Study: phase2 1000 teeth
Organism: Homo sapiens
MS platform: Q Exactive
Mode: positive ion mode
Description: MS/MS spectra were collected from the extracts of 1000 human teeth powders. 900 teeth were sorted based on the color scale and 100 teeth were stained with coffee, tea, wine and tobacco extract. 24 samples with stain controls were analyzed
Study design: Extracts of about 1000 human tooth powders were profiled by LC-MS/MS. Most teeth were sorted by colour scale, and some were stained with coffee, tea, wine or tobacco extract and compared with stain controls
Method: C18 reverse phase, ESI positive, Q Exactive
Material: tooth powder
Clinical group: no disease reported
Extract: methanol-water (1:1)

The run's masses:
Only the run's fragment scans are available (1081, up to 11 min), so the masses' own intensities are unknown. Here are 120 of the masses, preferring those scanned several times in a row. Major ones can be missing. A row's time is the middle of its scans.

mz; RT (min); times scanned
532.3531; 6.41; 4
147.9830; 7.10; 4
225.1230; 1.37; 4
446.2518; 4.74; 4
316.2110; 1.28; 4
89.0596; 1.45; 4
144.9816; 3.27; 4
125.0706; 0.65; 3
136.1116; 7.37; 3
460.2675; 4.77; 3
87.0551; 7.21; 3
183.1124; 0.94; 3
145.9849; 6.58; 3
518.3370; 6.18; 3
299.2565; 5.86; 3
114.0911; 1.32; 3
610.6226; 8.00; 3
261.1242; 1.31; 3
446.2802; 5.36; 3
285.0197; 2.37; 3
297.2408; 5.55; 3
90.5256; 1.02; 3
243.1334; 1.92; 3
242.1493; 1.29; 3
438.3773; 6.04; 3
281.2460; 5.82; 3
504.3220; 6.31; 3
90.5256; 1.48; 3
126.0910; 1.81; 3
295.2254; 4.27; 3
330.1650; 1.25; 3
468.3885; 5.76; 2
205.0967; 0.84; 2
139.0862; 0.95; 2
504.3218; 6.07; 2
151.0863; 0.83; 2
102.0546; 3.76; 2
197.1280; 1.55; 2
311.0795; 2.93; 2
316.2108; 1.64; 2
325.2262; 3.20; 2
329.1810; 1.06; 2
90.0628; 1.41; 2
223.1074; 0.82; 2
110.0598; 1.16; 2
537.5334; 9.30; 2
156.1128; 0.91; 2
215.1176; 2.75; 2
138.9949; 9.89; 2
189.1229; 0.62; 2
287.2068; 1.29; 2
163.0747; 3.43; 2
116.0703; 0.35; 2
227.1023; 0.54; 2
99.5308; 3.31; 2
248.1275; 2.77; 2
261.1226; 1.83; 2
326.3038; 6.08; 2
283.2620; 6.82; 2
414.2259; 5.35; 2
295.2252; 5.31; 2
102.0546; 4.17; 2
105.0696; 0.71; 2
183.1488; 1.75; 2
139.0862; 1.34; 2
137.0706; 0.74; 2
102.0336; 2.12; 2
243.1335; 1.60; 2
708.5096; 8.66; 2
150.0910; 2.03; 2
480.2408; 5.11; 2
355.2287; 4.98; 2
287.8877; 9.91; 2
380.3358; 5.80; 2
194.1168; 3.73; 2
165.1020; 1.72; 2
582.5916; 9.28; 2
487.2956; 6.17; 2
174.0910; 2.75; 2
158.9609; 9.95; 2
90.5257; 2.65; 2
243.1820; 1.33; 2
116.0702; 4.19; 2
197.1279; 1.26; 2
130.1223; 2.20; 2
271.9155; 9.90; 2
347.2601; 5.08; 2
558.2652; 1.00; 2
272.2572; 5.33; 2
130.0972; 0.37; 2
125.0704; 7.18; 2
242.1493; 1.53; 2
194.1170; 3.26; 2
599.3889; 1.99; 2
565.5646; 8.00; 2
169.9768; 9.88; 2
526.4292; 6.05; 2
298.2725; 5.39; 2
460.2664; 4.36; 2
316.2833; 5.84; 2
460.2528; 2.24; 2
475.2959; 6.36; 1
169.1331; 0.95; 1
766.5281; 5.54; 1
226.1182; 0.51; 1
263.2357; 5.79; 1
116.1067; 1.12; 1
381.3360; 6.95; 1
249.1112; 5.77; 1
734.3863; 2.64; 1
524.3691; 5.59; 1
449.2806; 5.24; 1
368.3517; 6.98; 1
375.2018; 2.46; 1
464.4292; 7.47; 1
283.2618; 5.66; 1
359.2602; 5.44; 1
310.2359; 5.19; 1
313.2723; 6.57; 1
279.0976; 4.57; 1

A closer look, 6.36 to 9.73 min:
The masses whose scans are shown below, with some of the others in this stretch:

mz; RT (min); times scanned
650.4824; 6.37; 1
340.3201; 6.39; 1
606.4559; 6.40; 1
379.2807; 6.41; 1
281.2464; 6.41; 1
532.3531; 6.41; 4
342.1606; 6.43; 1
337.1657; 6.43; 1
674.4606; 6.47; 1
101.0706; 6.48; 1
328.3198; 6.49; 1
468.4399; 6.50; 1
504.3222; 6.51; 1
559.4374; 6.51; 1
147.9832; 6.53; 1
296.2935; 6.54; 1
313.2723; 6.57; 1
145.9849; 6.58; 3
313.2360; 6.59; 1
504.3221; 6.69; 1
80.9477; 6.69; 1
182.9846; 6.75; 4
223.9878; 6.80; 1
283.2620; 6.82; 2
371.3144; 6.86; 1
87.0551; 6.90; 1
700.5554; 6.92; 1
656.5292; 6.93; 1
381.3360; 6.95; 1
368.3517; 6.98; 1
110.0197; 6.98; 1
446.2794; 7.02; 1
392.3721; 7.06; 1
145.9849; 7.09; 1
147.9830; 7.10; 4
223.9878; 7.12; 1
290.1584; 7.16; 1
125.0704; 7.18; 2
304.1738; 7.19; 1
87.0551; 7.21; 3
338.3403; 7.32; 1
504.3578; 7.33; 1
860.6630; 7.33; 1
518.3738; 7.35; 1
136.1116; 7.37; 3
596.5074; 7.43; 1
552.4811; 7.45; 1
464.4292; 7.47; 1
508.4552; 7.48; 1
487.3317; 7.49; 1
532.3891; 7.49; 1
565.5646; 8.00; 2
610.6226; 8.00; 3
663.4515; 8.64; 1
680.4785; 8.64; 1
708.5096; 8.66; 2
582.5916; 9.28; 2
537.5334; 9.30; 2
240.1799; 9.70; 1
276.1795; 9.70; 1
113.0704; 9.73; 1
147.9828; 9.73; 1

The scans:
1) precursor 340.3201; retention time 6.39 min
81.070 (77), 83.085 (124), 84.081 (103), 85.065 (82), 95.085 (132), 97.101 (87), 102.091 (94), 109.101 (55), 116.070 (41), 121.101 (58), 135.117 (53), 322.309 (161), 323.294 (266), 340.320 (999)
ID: A weak lead: NAE 19:1, C21H41NO2, [M+H]+. (p = 0.54).
Assigned peaks:
  81.070: C6H9+
  83.085: C6H11+
  84.081: C5H10N+
  85.065: C5H9O+
  95.085: C7H11+
  97.101: C7H13+
  102.091: C5H12NO+
  109.101: C8H13+
  116.070: C5H10NO2+
  121.101: C9H13+
  135.117: C10H15+
  322.309: C21H40NO+ (H2O lost)
  323.294: C21H39O2+ (NH3 lost)
  340.320: C21H42NO2+ precursor

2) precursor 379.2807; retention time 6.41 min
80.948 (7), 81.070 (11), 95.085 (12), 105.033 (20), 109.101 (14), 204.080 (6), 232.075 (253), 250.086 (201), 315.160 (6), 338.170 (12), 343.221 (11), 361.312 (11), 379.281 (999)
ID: Tentative composition C21H40NaO4+. This spectrum alone may not be enough to confirm it.

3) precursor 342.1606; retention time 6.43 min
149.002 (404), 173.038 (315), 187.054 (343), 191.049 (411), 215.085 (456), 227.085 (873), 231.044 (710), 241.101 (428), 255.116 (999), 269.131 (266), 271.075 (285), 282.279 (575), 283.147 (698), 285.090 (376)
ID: No confident formula. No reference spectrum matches.

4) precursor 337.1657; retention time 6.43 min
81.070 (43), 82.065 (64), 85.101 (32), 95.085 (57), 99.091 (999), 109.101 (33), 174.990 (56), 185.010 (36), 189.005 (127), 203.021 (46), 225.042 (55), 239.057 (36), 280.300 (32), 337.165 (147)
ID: Likely metal adduct ion. This scan alone may not settle the call. (p = 0.86)

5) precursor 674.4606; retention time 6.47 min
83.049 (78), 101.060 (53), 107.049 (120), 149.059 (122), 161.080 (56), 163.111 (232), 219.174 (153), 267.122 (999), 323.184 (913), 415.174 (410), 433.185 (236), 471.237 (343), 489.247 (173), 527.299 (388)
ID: [M+NH4]+ of C39H60O8, probably CC(C)(C)c1cc(CCC(=O)OCC(CO)(CO)COC(=O)CCc2cc(C(C)(C)C)c(O)c(C(C)(C)C)c2)cc(C(C)(C)C)c1O. (p = 0.77). Class: Benzene and substituted derivatives.
Possible structures for C39H60O8 [M+NH4]+ (probability):
  CC(C)(C)c1cc(CCC(=O)OCC(CO)(CO)COC(=O)CCc2cc(C(C)(C)C)c(O)c(C(C)(C)C)c2)cc(C(C)(C)C)c1O: 77%
  other: 23%
Assigned peaks:
  83.049: C5H7O+
  101.060: C5H9O2+
  107.049: C7H7O+ hydroxybenzyl
  149.059: C9H9O2+
  161.080: C7H13O4+
  163.111: C11H15O+
  219.174: C15H23O+ (*Cc1cc(C(C)(C)C)c(O)c(C(C)(C)C)c1)
  267.122: C14H19O5+
  323.184: C18H27O5+
  433.185: C23H29O8+
  489.247: C27H37O8+

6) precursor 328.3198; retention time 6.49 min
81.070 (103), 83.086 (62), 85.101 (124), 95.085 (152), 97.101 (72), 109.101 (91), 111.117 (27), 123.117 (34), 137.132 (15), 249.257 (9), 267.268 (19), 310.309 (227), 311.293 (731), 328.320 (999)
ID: Likely NAE 18:0, CCCCCCCCCCCCCCCCCC(=O)NCCO or a close isomer (C20H41NO2, [M+H]+). (p = 0.82). Class: Organonitrogen compounds.
Assigned peaks:
  81.070: C6H9+
  83.086: C6H11+
  85.101: C6H13+
  95.085: C7H11+
  97.101: C7H13+
  109.101: C8H13+
  123.117: C9H15+
  310.309: C20H40NO+ (H2O lost)
  311.293: C20H39O2+ (NH3 lost)
  328.320: C20H42NO2+ precursor

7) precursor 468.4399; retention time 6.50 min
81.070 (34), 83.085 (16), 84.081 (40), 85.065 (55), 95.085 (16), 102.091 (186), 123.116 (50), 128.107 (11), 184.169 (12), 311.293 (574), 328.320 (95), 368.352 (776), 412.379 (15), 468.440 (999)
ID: Likely CCCCCCCCCCCCCCCCCC(=O)OCCN1C(C)(C)CC(O)CC1(C)C or a close isomer (C29H57NO3, [M+H]+). (p = 0.71). Class: Fatty Acyls.
Assigned peaks:
  81.070: C6H9+
  84.081: C5H10N+
  85.065: C5H9O+
  102.091: C5H12NO+
  123.116: C9H15+
  311.293: C20H39O2+
  328.320: C20H42NO2+
  368.352: C23H46NO2+
  468.440: C29H58NO3+ precursor

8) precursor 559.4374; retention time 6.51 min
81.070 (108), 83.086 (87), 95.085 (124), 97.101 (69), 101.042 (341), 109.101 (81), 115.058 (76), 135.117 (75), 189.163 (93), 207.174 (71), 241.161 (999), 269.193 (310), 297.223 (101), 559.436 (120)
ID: By mass alone: 135.117 C10H15+, 109.101 C8H13+, 97.101 C7H13+, 95.085 C7H11+, 83.086 C6H11+, 81.070 C6H9+. Tentative formulas, best first: C32H63O5S+, score 0.47. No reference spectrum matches.

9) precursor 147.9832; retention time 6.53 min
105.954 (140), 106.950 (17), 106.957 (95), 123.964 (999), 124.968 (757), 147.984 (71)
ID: Likely inorganic or metal-containing ion. (p = 0.80)

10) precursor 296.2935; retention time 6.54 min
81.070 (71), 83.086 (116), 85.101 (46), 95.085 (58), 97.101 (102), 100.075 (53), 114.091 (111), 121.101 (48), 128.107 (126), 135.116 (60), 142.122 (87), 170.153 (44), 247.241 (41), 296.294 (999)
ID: Ion C19H38NO+, likely [M+H]+ of C19H37NO; structure open. (p = 0.79).
Assigned peaks:
  81.070: C6H9+
  83.086: C6H11+
  85.101: C6H13+
  95.085: C7H11+
  97.101: C7H13+
  100.075: C5H10NO+
  114.091: C6H12NO+
  121.101: C9H13+
  128.107: C7H14NO+
  135.116: C10H15+
  142.122: C8H16NO+
  170.153: C10H20NO+
  247.241: C18H31+
  296.294: C19H38NO+ precursor

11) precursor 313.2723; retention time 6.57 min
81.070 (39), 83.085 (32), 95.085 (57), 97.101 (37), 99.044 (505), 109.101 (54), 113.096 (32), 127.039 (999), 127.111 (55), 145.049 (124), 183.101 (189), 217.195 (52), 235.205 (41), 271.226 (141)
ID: Ion C19H37O3+, likely [M+H]+ of C19H36O3; structure open.

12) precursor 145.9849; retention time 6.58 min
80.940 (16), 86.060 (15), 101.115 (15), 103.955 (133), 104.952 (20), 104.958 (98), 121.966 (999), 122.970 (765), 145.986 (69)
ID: Likely inorganic or metal-containing ion. (p = 0.80)

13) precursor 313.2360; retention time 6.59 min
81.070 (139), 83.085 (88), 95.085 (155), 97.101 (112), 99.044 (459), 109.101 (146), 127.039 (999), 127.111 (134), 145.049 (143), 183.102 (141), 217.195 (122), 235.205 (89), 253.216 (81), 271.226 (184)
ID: Ion C18H33O4+, likely [M+H]+ of C18H32O4; structure open. (p = 0.84). Class: Fatty Acyls.
Assigned peaks:
  81.070: C6H9+
  83.085: C6H11+
  95.085: C7H11+
  97.101: C7H13+
  99.044: C5H7O2+
  109.101: C8H13+
  127.039: C6H7O3+
  127.111: C8H15O+
  145.049: C6H9O4+
  183.102: C10H15O3+
  217.195: C16H25+
  235.205: C16H27O+ (C2H6O3 lost)
  253.216: C16H29O2+ (C2H4O2 lost)
  271.226: C16H31O3+ (C2H2O lost)

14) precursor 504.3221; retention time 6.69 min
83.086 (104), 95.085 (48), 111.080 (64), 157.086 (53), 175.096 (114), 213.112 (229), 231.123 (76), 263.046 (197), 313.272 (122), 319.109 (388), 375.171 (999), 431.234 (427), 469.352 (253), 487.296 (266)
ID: Tentatively CC(C)(C)c1cc2c(c(C(C)(C)C)c1)OP(=O)(O)Oc1c(cc(C(C)(C)C)cc1C(C)(C)C)C2 (C29H43O4P, [M+NH4]+). (p = 0.60).
Possible structures for C29H43O4P [M+NH4]+ (probability):
  CC(C)(C)c1cc2c(c(C(C)(C)C)c1)OP(=O)(O)Oc1c(cc(C(C)(C)C)cc1C(C)(C)C)C2: 60%
  other: 40%
Assigned peaks:
  83.086: C6H11+
  95.085: C7H11+
  111.080: C7H11O+
  263.046: C13H12O4P+
  319.109: C17H20O4P+
  375.171: C21H28O4P+
  431.234: C25H36O4P+ (C4H11N lost)
  487.296: C29H44O4P+ (NH3 lost)

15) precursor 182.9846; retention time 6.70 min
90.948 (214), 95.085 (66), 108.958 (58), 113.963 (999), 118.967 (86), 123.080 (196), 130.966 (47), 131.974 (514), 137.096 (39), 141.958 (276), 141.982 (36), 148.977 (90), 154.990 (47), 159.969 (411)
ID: Probably not a sample metabolite as such: iron adduct ion, FeC5H7N2O2+. This scan alone may not settle the call. (p = 0.89)

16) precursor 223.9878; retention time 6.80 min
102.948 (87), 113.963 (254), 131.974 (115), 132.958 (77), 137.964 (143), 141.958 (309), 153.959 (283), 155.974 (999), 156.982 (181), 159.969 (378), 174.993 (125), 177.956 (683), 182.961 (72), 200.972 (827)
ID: Likely inorganic or metal-containing ion. (p = 0.80)

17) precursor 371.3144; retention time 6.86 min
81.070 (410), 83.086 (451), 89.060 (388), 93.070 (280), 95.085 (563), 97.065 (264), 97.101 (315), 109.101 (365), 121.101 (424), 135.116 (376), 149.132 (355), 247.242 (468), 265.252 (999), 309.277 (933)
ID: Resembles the [M+H]+ spectrum of MG 18:1 (m/z 357.2999); the precursor differs by +CH2. That gives C22H42O4 ([M+H]+). The formula is firmer than the structure.
Assigned peaks:
  81.070: C6H9+
  83.086: C6H11+
  93.070: C7H9+
  95.085: C7H11+
  97.065: C6H9O+
  97.101: C7H13+
  109.101: C8H13+
  121.101: C9H13+
  135.116: C10H15+
  149.132: C11H17+
  265.252: C18H33O+

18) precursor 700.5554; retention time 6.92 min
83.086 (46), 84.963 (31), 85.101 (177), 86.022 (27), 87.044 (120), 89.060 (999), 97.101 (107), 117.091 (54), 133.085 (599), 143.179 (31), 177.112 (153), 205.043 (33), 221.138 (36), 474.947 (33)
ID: Ion C36H78NO11+, likely [M+NH4]+ of C36H74O11; structure open. (p = 0.95). Class: Organooxygen compounds.
Possible structures for C36H74O11 [M+NH4]+ (probability):
  CCCCCCCCCCCCCCCCOCCOCCOCCOCCOCCOCCOCCOCCOCCOCCO: 50%
  other: 50%
Assigned peaks:
  83.086: C6H11+
  85.101: C6H13+
  87.044: C4H7O2+
  89.060: C4H9O2+
  97.101: C7H13+
  117.091: C6H13O2+
  133.085: C6H13O3+
  177.112: C8H17O4+

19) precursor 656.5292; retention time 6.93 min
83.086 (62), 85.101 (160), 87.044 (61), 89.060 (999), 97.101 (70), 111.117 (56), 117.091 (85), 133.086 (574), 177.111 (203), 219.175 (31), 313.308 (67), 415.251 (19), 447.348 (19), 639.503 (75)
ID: Tentatively CCCCCCCCCCCCCCCCOCCOCCOCCOCCOCCOCCOCCOCCOCCO or a related isomer (C34H70O10, [M+NH4]+). (p = 0.67). Class: Organooxygen compounds.
Assigned peaks:
  83.086: C6H11+
  85.101: C6H13+
  87.044: C4H7O2+
  97.101: C7H13+
  111.117: C8H15+
  117.091: C6H13O2+
  313.308: C20H41O2+
  639.503: C34H71O10+ (NH3 lost)

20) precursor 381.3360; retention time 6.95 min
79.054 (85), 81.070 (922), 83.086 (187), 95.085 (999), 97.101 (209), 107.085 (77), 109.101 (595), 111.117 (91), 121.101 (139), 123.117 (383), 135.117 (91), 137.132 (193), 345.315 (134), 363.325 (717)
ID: A weak lead: FA 24:1;O2, C24H46O4, [M+H-H2O]+. (p = 0.67).
Assigned peaks:
  79.054: C6H7+
  81.070: C6H9+
  83.086: C6H11+
  95.085: C7H11+
  97.101: C7H13+
  107.085: C8H11+
  109.101: C8H13+
  111.117: C8H15+
  121.101: C9H13+
  123.117: C9H15+
  135.117: C10H15+
  137.132: C10H17+
  345.315: C24H41O+ (2 H2O lost)
  363.325: C24H43O2+ (H2O lost)

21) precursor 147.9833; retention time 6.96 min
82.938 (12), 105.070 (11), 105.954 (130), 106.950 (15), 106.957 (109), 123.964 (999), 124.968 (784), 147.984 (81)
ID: Likely inorganic or metal-containing ion. (p = 0.80)

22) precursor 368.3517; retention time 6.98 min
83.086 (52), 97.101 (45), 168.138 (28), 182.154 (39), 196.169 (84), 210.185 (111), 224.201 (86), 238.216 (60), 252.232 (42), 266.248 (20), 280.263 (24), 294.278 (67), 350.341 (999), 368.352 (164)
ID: Ion C23H46NO2+, likely [M+H]+ of C23H45NO2; structure open. (p = 0.87).
Assigned peaks:
  83.086: C6H11+
  97.101: C7H13+
  196.169: C12H22NO+
  210.185: C13H24NO+
  224.201: C14H26NO+
  238.216: C15H28NO+
  252.232: C16H30NO+
  294.278: C19H36NO+ (C4H10O lost)
  350.341: C23H44NO+ (H2O lost)
  368.352: C23H46NO2+ precursor

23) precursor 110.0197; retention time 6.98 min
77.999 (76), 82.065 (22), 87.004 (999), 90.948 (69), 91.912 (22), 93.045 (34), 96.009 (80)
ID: Likely inorganic or metal-containing ion. (p = 0.92)

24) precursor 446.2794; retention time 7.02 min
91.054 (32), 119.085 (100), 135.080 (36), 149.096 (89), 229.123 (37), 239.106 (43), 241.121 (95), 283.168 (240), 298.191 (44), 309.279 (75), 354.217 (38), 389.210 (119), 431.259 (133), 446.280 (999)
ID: Tentatively Strepthonium A, CC(C)(C)CC(C)(C)c1ccc(OCCOCC[N+](C)(C)Cc2ccccc2)c(Cl)c1 (C27H41ClNO2, [M]+). This scan alone may not settle the call. (p = 0.50).
Possible structures for C27H41ClNO2 [M]+ (probability):
  Strepthonium A, CC(C)(C)CC(C)(C)c1ccc(OCCOCC[N+](C)(C)Cc2ccccc2)c(Cl)c1: 50%
  other: 50%
Assigned peaks:
  91.054: C7H7+
  119.085: C9H11+
  135.080: C9H11O+
  149.096: C10H13O+
  229.123: C15H17O2+
  239.106: C16H15O2+
  241.121: C16H17O2+
  283.168: C19H23O2+
  298.191: C17H29ClNO+
  309.279: C20H37O2+
  354.217: C20H33ClNO2+ (C7H8 lost)
  389.210: C23H32ClNO2+•
  431.259: C26H38ClNO2+•
  446.280: C27H41ClNO2+ precursor

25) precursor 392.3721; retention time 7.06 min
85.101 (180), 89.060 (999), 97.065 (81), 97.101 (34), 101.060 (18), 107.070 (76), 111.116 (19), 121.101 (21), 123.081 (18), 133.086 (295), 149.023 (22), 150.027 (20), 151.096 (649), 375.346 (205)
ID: Likely 2-[2-(2-hexadecoxyethoxy)ethoxy]ethanol, CCCCCCCCCCCCCCCCOCCOCCOCCO or a close isomer (C22H46O4, [M+NH4]+). (p = 0.71). Class: Organooxygen compounds.
Assigned peaks:
  85.101: C6H13+
  97.065: C6H9O+
  107.070: C4H11O3+
  151.096: C6H15O4+
  375.346: C22H47O4+ (NH3 lost)

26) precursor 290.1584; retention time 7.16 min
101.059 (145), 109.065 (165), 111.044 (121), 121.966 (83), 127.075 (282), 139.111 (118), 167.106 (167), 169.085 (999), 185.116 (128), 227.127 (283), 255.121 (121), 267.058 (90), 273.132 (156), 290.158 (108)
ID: The ion is C13H24NO6+. (p = 0.98).
Assigned peaks:
  101.059: C5H9O2+
  109.065: C7H9O+
  111.044: C6H7O2+
  127.075: C7H11O2+
  139.111: C9H15O+
  167.106: C10H15O2+
  169.085: C9H13O3+
  185.116: C10H17O3+
  227.127: C12H19O4+ (CH5NO2 lost)
  255.121: C13H19O5+ (H2O + NH3 lost)
  273.132: C13H21O6+ (NH3 lost)
  290.158: C13H24NO6+ precursor

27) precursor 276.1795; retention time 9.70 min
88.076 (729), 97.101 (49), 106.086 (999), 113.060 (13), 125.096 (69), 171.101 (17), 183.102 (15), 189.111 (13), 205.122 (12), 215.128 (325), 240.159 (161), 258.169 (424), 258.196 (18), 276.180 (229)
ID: Ion C13H26NO5+, likely [M+H]+ of C13H25NO5; structure open. (p = 1.00).
Possible structures for C13H25NO5 [M+H]+ (probability):
  O=C(O)CCCCCCCC(=O)OCCNCCO (in silico): 19%
  O=C(O)CCCCCCCC(=O)N(CCO)CCO (in silico): 5%
  other: 76%
Assigned peaks:
  88.076: C4H10NO+
  97.101: C7H13+
  106.086: C4H12NO2+
  125.096: C8H13O+
  215.128: C11H19O4+ (C2H7NO lost)
  240.159: C13H22NO3+ (2 H2O lost)
  258.169: C13H24NO4+ (H2O lost)
  276.180: C13H26NO5+ precursor

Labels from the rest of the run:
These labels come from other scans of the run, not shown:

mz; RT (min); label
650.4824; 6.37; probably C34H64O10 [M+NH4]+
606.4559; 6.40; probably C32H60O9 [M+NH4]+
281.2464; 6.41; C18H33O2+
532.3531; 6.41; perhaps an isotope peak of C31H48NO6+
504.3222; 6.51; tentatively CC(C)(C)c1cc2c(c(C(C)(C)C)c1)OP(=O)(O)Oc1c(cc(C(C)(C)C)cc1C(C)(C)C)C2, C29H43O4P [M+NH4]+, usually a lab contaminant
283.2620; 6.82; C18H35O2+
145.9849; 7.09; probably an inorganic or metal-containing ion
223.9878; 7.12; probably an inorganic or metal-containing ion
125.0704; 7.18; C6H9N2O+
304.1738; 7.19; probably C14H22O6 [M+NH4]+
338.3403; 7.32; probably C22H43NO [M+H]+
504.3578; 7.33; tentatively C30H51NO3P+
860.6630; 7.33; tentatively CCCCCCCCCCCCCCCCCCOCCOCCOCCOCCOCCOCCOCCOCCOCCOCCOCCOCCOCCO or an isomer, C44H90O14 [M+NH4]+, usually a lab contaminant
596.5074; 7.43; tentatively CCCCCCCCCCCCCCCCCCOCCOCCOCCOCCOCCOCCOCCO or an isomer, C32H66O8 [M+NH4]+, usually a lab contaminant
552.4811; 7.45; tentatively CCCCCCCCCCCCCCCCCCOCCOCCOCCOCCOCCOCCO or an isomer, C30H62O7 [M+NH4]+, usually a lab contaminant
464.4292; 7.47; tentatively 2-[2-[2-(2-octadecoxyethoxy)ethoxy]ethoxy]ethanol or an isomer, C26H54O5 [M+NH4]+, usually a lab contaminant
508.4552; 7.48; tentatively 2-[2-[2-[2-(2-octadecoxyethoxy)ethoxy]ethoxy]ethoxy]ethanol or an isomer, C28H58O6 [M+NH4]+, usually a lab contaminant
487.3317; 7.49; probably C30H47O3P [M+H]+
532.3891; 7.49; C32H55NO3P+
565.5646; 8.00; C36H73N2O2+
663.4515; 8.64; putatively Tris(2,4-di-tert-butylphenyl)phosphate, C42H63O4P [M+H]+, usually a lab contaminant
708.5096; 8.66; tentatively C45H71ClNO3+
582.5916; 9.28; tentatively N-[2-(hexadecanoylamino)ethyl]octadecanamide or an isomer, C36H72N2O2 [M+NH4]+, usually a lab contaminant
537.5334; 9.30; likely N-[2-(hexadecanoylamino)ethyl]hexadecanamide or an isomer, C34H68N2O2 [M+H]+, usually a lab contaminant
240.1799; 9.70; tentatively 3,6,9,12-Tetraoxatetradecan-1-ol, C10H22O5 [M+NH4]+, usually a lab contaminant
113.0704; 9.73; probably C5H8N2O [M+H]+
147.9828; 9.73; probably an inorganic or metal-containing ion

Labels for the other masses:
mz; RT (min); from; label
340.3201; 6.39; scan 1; tentatively NAE 19:1, C21H41NO2 [M+H]+
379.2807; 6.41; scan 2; tentatively C21H40NaO4+
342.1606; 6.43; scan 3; unknown
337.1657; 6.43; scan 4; probably a metal adduct ion
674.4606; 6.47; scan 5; likely CC(C)(C)c1cc(CCC(=O)OCC(CO)(CO)COC(=O)CCc2cc(C(C)(C)C)c(O)c(C(C)(C)C)c2)cc(C(C)(C)C)c1O, C39H60O8 [M+NH4]+, usually a lab contaminant
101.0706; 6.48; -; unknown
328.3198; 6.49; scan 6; likely NAE 18:0 or an isomer, C20H41NO2 [M+H]+
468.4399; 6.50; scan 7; likely CCCCCCCCCCCCCCCCCC(=O)OCCN1C(C)(C)CC(O)CC1(C)C or an isomer, C29H57NO3 [M+H]+, usually a lab contaminant
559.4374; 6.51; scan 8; unknown
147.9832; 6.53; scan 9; probably an inorganic or metal-containing ion
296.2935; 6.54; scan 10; probably C19H37NO [M+H]+
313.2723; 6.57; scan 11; probably C19H36O3 [M+H]+
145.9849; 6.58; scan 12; probably an inorganic or metal-containing ion
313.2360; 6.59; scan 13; probably C18H32O4 [M+H]+
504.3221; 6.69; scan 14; tentatively CC(C)(C)c1cc2c(c(C(C)(C)C)c1)OP(=O)(O)Oc1c(cc(C(C)(C)C)cc1C(C)(C)C)C2, C29H43O4P [M+NH4]+, usually a lab contaminant
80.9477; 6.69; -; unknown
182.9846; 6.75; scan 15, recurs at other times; probably an iron adduct ion (perhaps background, or a peak's tail)
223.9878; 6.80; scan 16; probably an inorganic or metal-containing ion
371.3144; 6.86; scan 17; probably C22H42O4 [M+H]+
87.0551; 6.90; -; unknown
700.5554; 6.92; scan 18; probably C36H74O11 [M+NH4]+
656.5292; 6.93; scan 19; tentatively CCCCCCCCCCCCCCCCOCCOCCOCCOCCOCCOCCOCCOCCOCCO or an isomer, C34H70O10 [M+NH4]+, usually a lab contaminant
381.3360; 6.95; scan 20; tentatively FA 24:1;O2, C24H46O4 [M+H-H2O]+
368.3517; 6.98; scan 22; probably C23H45NO2 [M+H]+
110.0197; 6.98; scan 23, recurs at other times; probably an inorganic or metal-containing ion (perhaps background, or a peak's tail)
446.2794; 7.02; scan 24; tentatively Strepthonium A, C27H41ClNO2 [M]+
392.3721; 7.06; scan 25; likely 2-[2-(2-hexadecoxyethoxy)ethoxy]ethanol or an isomer, C22H46O4 [M+NH4]+, usually a lab contaminant
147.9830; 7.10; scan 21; probably an inorganic or metal-containing ion
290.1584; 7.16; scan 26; C13H24NO6+
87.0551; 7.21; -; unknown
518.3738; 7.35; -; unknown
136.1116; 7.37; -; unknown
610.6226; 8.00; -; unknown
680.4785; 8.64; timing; probably [M+NH4]+ of the molecule that gives 663.4515 (putatively Tris(2,4-di-tert-butylphenyl)phosphate), usually a lab contaminant
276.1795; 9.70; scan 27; probably C13H25NO5 [M+H]+

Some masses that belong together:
- At 8.64 min, 2 masses probably come from one molecule, putatively Tris(2,4-di-tert-butylphenyl)phosphate (C42H63O4P), usually a lab contaminant: 663.4515 [M+H]+ and 680.4785 [M+NH4]+.